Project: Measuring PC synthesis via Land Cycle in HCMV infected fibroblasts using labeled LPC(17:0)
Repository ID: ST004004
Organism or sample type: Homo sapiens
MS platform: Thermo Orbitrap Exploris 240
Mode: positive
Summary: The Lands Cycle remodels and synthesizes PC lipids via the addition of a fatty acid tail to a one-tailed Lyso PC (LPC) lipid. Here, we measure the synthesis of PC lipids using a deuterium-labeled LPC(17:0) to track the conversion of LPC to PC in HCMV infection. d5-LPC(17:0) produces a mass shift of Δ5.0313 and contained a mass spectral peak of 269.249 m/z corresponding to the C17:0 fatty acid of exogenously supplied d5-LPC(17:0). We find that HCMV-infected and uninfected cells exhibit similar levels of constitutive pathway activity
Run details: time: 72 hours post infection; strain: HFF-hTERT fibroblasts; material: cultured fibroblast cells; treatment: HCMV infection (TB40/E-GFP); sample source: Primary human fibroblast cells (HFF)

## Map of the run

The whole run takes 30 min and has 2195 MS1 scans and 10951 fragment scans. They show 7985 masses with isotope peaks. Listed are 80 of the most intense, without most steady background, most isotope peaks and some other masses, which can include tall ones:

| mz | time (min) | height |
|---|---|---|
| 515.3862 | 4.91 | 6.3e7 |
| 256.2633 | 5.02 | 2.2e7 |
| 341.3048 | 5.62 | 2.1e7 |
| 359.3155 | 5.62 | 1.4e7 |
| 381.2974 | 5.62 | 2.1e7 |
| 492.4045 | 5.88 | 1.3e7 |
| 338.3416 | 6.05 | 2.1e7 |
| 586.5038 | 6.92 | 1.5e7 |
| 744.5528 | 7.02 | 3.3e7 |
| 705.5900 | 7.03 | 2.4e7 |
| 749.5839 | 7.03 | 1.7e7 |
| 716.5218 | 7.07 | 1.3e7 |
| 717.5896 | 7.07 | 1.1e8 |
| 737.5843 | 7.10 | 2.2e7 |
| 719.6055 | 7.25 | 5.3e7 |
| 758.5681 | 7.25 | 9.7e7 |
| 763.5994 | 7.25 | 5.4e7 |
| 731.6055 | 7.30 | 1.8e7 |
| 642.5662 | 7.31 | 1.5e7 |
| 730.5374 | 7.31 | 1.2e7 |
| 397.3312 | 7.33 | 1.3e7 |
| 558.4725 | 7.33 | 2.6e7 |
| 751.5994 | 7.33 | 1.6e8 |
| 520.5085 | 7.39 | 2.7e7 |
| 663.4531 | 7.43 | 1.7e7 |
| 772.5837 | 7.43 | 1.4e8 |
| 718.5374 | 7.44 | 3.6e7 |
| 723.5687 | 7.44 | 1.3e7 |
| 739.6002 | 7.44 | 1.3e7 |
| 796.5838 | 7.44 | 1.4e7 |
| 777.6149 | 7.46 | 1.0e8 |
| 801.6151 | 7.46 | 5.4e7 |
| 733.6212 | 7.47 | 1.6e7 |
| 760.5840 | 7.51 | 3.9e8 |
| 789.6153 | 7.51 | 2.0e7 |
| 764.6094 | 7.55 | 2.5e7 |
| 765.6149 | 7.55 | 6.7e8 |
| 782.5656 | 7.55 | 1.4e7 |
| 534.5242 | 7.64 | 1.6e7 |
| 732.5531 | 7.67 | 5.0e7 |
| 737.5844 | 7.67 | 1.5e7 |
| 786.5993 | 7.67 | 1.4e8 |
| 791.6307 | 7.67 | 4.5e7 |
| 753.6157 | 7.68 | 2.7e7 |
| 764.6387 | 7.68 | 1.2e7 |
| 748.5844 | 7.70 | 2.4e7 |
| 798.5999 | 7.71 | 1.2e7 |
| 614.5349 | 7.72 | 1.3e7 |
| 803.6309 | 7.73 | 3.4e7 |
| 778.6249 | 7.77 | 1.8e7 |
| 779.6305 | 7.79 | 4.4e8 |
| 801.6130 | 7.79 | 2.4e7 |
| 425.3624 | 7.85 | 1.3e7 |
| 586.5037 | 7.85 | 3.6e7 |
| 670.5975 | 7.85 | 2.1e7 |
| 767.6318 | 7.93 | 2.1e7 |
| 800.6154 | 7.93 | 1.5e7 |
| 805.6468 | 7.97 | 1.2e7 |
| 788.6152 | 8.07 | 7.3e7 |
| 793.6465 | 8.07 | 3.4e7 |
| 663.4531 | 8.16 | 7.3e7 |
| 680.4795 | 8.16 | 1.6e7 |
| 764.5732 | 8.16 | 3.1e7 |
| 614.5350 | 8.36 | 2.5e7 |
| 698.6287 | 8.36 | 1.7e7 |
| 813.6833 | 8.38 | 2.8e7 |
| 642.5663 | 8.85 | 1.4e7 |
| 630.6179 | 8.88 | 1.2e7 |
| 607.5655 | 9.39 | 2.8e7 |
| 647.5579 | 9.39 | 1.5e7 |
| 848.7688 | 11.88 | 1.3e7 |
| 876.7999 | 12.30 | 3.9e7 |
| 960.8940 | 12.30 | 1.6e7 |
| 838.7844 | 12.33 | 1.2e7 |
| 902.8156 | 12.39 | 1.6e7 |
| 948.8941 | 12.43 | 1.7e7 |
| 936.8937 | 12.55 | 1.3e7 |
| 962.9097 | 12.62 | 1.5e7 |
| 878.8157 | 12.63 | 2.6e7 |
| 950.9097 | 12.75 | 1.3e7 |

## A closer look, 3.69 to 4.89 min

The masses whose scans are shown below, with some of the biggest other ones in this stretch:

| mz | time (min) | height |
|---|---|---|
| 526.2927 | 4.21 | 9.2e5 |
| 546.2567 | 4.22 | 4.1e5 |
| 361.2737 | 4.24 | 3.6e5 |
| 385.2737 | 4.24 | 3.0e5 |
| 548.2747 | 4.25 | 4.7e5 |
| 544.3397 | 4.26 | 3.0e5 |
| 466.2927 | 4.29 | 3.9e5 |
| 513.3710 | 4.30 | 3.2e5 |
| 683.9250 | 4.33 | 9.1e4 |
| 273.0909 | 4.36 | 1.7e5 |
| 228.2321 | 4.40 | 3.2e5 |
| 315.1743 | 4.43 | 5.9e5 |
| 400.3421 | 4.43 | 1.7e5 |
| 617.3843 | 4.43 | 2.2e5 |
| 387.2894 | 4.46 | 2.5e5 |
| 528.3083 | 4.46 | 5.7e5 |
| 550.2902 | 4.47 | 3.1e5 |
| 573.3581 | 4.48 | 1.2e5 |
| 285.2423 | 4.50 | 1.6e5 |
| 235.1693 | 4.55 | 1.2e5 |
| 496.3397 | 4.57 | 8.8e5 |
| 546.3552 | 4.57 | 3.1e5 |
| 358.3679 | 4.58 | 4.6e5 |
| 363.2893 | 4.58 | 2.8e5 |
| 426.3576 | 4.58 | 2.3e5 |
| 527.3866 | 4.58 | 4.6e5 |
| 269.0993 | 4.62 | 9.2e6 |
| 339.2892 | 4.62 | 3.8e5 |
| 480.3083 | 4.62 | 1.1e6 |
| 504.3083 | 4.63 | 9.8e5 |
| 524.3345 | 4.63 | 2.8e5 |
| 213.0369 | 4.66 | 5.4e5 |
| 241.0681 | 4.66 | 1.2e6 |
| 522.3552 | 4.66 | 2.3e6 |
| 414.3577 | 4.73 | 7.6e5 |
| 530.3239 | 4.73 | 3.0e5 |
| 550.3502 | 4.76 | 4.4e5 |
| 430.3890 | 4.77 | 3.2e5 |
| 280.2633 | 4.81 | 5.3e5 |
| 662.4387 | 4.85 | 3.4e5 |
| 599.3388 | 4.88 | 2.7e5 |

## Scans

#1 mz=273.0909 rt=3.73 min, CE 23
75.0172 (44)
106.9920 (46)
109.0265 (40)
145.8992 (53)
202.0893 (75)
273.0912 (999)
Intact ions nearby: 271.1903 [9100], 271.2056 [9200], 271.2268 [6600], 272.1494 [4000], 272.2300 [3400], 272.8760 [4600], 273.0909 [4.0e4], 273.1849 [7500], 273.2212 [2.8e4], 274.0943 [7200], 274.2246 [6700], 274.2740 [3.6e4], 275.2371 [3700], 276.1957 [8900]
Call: Best ion formula, uncertain: C19H13O2+. This scan alone may not settle the call.

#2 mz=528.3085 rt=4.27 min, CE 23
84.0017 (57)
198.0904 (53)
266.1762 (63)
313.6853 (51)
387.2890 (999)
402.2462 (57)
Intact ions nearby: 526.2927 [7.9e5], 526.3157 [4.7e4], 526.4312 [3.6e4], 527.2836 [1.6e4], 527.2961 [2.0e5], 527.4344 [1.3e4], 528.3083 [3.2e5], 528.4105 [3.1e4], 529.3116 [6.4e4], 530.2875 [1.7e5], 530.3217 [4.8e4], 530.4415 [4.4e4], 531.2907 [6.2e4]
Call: Fragments are those of a lysophosphatidylethanolamine. Mass fits LPE 22:5, C27H46NO7P, as [M+H]+.
Assigned peaks: 387.2890: C25H39O3+ (C2H8NO4P lost); 198.0904: C13H12NO+

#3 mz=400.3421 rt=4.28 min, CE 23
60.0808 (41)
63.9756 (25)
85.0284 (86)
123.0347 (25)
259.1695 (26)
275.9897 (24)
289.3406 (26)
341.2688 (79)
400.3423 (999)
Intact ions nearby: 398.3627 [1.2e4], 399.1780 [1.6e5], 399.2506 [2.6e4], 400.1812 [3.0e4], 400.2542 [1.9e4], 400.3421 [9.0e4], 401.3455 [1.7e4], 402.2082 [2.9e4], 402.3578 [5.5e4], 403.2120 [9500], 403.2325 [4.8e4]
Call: Level 3: CAR 16:0 | C23H45NO4 | [M+H]+.
Assigned peaks: 400.3423: C23H46NO4+ (precursor); 341.2688: C20H37O4+ (C3H9N lost); 85.0284: C4H5O2+; 60.0808: C3H10N+

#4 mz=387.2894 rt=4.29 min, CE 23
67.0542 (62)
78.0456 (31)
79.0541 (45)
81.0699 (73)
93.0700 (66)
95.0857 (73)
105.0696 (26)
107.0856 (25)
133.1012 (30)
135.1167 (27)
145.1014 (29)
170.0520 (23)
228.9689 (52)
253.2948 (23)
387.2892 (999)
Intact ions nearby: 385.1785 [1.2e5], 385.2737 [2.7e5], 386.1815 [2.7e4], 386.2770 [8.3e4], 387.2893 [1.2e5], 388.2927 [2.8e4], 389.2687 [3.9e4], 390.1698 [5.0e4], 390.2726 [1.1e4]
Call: Elutes with scan 2, whose fragments include this mass, so it may be a piece formed before the scan. Going by this scan only: The ion is C25H39O3+.
Ranked candidates for C25H38O3 [M+H]+: testosterone 4-methylvalerate, CC(C)CCC(=O)OC1CCC2C3CCC4=CC(=O)CCC4(C)C3CCC12C 10%; other 90%
Assigned peaks: 387.2892: C25H39O3+ (precursor); 145.1014: C11H13+; 135.1167: C10H15+; 133.1012: C10H13+; 107.0856: C8H11+; 105.0696: C8H9+; 95.0857: C7H11+; 93.0700: C7H9+; 81.0699: C6H9+; 79.0541: C6H7+; 78.0456: C6H6+•; 67.0542: C5H7+

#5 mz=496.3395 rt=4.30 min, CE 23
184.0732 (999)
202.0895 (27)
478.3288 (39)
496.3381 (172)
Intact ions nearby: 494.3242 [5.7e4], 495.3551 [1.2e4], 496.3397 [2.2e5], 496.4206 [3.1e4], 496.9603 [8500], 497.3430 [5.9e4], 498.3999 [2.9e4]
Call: The ion is C24H51NO7P+.
Assigned peaks: 496.3381: C24H51NO7P+ (precursor); 184.0732: C5H15NO4P+

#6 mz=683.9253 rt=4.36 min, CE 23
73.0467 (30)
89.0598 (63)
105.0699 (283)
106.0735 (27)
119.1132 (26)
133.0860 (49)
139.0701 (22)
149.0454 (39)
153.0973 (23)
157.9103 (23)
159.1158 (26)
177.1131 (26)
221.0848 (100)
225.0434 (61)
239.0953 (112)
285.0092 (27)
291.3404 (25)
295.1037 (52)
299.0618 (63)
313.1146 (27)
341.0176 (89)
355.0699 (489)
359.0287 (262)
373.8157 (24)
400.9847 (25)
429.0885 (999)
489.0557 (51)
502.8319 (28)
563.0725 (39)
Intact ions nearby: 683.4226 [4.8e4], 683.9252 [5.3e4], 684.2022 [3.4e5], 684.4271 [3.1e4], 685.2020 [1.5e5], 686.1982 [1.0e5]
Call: Likely siloxane background ion. The spectrum may be mixed.

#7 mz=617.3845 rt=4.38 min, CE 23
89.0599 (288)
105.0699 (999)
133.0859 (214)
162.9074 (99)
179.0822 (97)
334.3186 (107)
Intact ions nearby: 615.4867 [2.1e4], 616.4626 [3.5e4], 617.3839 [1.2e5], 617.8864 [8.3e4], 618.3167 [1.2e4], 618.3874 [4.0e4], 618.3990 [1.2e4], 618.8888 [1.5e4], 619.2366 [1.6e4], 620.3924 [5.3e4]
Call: No annotation.

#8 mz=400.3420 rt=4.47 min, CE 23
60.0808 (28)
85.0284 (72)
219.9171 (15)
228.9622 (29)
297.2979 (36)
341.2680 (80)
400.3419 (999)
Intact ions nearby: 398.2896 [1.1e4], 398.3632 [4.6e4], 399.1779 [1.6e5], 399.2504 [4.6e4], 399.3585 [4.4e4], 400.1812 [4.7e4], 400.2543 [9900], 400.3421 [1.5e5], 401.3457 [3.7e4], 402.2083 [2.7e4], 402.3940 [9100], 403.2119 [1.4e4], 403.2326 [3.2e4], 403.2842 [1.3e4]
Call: [M+H]+ of CAR 16:0, C23H45NO4 (rule-based lipid annotation).
Assigned peaks: 400.3419: C23H46NO4+ (precursor); 341.2680: C20H37O4+ (C3H9N lost); 85.0284: C4H5O2+; 60.0808: C3H10N+

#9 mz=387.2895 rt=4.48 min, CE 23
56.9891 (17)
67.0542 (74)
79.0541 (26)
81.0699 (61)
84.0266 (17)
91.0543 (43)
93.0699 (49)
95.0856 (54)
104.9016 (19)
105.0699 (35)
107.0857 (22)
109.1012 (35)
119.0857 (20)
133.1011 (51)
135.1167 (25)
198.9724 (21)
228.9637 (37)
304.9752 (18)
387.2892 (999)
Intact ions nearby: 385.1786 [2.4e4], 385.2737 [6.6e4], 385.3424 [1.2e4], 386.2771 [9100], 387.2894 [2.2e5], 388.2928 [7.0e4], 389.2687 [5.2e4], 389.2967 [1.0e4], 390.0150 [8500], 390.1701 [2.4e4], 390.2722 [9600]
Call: This mass peaks at the same time as that of scan 2, whose fragments include this mass, so it may be a piece formed before the scan. Without that clue: The ion is C25H39O3+.
Ranked candidates for C25H38O3 [M+H]+: testosterone 4-methylvalerate, CC(C)CCC(=O)OC1CCC2C3CCC4=CC(=O)CCC4(C)C3CCC12C 10%; other 90%
Assigned peaks: 387.2892: C25H39O3+ (precursor); 135.1167: C10H15+; 133.1011: C10H13+; 119.0857: C9H11+; 109.1012: C8H13+; 107.0857: C8H11+; 105.0699: C8H9+; 95.0856: C7H11+; 93.0699: C7H9+; 91.0543: C7H7+; 81.0699: C6H9+; 79.0541: C6H7+; 67.0542: C5H7+

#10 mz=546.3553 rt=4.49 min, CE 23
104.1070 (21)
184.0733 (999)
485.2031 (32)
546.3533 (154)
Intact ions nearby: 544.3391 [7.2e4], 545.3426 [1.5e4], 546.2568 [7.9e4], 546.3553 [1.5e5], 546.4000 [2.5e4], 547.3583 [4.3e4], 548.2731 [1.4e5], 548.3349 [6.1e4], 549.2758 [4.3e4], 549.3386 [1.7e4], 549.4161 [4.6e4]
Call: Level 3: LPC 20:3 | C28H52NO7P | [M+H]+. Double-bond position and branching are not determined.
Assigned peaks: 546.3533: C28H53NO7P+ (precursor); 184.0733: C5H15NO4P+

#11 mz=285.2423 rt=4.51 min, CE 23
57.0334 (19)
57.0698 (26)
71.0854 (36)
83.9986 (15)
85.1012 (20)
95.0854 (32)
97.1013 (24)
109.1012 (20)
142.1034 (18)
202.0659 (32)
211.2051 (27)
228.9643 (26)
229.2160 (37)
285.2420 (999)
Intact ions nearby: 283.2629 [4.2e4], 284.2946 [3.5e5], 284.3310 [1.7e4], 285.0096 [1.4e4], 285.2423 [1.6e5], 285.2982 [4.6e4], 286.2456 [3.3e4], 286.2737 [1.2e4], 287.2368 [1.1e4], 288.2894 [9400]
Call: The ion is C17H33O3+.
Assigned peaks: 285.2420: C17H33O3+ (precursor); 229.2160: C14H29O2+ (C3H4O lost); 211.2051: C14H27O+ (C3H6O2 lost); 109.1012: C8H13+ (C9H20O3 lost); 97.1013: C7H13+ (C10H20O3 lost); 95.0854: C7H11+ (C10H22O3 lost); 85.1012: C6H13+; 71.0854: C5H11+; 57.0698: C4H9+; 57.0334: C3H5O+

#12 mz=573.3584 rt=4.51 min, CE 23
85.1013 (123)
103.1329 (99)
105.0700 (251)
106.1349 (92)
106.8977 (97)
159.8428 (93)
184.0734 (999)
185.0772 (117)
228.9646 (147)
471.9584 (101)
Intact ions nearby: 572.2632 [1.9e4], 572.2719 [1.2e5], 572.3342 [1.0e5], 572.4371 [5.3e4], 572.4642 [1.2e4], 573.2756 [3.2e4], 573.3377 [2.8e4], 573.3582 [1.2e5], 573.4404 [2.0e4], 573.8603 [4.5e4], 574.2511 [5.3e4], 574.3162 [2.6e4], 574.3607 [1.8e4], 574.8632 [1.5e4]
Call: No annotation. The spectrum may be mixed.

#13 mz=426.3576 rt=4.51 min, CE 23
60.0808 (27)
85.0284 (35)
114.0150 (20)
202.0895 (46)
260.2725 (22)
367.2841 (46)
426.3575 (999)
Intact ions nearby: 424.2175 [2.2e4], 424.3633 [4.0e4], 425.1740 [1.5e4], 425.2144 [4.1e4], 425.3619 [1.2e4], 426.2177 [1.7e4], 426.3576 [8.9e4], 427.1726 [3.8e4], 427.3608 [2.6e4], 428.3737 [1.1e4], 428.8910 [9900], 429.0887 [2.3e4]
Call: acylcarnitine; CAR 18:1; C25H47NO4; [M+H]+. The chain is known only by its carbons and double bonds.
Assigned peaks: 426.3575: C25H48NO4+ (precursor); 367.2841: C22H39O4+ (C3H9N lost); 85.0284: C4H5O2+; 60.0808: C3H10N+

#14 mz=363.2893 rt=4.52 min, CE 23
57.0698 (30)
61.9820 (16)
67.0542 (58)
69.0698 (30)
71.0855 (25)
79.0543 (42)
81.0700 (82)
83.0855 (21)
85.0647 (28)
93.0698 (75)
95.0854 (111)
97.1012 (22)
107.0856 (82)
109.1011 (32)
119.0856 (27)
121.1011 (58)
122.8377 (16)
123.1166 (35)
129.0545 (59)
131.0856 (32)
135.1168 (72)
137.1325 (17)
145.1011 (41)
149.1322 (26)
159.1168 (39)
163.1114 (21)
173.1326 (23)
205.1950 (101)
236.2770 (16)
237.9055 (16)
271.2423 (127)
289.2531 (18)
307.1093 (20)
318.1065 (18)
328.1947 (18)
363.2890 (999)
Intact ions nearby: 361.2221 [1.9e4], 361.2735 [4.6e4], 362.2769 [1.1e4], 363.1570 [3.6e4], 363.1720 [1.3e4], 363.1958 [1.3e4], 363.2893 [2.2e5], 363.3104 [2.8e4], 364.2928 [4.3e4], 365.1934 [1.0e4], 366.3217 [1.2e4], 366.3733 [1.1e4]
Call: Best ion formula, uncertain: C23H39O3+.
Assigned peaks: 363.2890: C23H39O3+ (precursor); 289.2531: C20H33O+ (C3H6O2 lost); 271.2423: C20H31+ (C3H8O3 lost); 205.1950: C15H25+ (C8H14O3 lost); 173.1326: C13H17+ (C10H22O3 lost); 163.1114: C11H15O+; 159.1168: C12H15+; 149.1322: C11H17+; 145.1011: C11H13+; 137.1325: C10H17+; 135.1168: C10H15+; 131.0856: C10H11+; 129.0545: C6H9O3+; 123.1166: C9H15+; 121.1011: C9H13+; 119.0856: C9H11+; 109.1011: C8H13+; 107.0856: C8H11+; 97.1012: C7H13+; 95.0854: C7H11+; 93.0698: C7H9+; 85.0647: C5H9O+; 83.0855: C6H11+; 81.0700: C6H9+; 79.0543: C6H7+; 71.0855: C5H11+; 69.0698: C5H9+; 67.0542: C5H7+; 57.0698: C4H9+

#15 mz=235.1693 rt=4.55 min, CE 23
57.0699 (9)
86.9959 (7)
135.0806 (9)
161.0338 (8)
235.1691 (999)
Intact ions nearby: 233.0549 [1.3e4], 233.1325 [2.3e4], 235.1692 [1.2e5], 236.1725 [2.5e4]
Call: The ion is C15H23O2+.
Ranked candidates for C15H22O2 [M+H]+: 3,5-Di-tert-butylsalicylaldehyde, CC(C)(C)c1cc(C=O)c(O)c(C(C)(C)C)c1 10%; 3-(4-tert-butyl-5-hydroxy-2-methylphenyl)butanal, Cc1cc(C(C)(C)C)c(O)cc1C(C)CC=O 6%; 3-(5-tert-butyl-4-hydroxy-2-methylphenyl)butanal, Cc1cc(O)c(C(C)(C)C)cc1C(C)CC=O 5%; other 79%
Assigned peaks: 235.1691: C15H23O2+ (precursor); 135.0806: C9H11O+ (C6H12O lost); 57.0699: C4H9+ (C11H14O2 lost)

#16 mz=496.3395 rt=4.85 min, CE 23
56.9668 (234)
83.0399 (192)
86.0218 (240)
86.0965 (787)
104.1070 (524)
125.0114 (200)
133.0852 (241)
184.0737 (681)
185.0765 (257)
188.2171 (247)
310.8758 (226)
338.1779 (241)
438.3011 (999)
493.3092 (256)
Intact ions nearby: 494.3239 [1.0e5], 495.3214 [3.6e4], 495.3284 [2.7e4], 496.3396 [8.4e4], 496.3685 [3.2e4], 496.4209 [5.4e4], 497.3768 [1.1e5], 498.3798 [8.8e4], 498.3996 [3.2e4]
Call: The ion is C24H51NO7P+. May be an in-source fragment. The spectrum may be mixed.

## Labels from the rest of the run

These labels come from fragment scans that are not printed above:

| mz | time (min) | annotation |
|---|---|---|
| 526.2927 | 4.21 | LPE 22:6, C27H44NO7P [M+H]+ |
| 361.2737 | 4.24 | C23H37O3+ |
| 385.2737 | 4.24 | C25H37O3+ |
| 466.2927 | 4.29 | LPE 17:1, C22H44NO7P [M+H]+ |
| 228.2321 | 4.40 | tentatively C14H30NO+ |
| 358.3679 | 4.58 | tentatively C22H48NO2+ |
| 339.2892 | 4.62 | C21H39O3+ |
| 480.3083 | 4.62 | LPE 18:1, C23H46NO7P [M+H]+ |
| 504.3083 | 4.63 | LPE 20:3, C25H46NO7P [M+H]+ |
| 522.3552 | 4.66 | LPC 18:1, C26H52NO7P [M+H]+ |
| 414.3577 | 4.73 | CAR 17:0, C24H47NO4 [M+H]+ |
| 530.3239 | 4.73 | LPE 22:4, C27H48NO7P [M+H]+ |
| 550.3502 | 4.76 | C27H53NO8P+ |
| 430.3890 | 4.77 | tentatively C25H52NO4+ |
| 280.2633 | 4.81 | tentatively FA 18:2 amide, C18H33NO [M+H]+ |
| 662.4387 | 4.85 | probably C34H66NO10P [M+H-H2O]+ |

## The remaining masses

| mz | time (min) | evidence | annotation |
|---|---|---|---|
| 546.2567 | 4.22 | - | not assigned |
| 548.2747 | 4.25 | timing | probably [M+Na]+ of the molecule that gives 526.2927 (LPE 22:6) |
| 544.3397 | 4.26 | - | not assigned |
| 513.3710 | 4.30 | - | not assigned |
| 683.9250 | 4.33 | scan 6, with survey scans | probably an isotope peak of 683.4232 |
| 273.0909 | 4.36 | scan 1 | tentatively C19H13O2+ |
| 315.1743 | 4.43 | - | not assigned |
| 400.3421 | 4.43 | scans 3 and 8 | CAR 16:0, C23H45NO4 [M+H]+ |
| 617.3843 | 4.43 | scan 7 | not assigned |
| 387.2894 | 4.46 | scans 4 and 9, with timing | C25H39O3+, probably an in-source fragment of the molecule that gives 528.3083 (LPE 22:5) |
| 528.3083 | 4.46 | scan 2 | LPE 22:5, C27H46NO7P [M+H]+ |
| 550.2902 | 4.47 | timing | probably [M+Na]+ of the molecule that gives 528.3083 (LPE 22:5) |
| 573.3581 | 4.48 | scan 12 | not assigned |
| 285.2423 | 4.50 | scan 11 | C17H33O3+ |
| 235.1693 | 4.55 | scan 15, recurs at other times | C15H23O2+ (perhaps background, or a peak's tail) |
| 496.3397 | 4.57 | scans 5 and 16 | C24H51NO7P+ |
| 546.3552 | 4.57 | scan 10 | LPC 20:3, C28H52NO7P [M+H]+ |
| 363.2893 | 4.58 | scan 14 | tentatively C23H39O3+ |
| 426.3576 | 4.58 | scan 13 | CAR 18:1, C25H47NO4 [M+H]+ |
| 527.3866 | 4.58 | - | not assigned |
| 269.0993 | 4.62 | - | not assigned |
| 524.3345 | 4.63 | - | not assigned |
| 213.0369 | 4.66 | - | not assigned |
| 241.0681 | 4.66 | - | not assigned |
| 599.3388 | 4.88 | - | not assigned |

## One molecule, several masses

- At 4.21 min, 2 masses probably come from one molecule, LPE 22:6 (C27H44NO7P): 526.2927 [M+H]+ and 548.2747 [M+Na]+.
- At 4.46 min, 3 masses probably come from one molecule, LPE 22:5 (C27H46NO7P): 528.3083 [M+H]+, 550.2902 [M+Na]+ and 387.2894 fragment.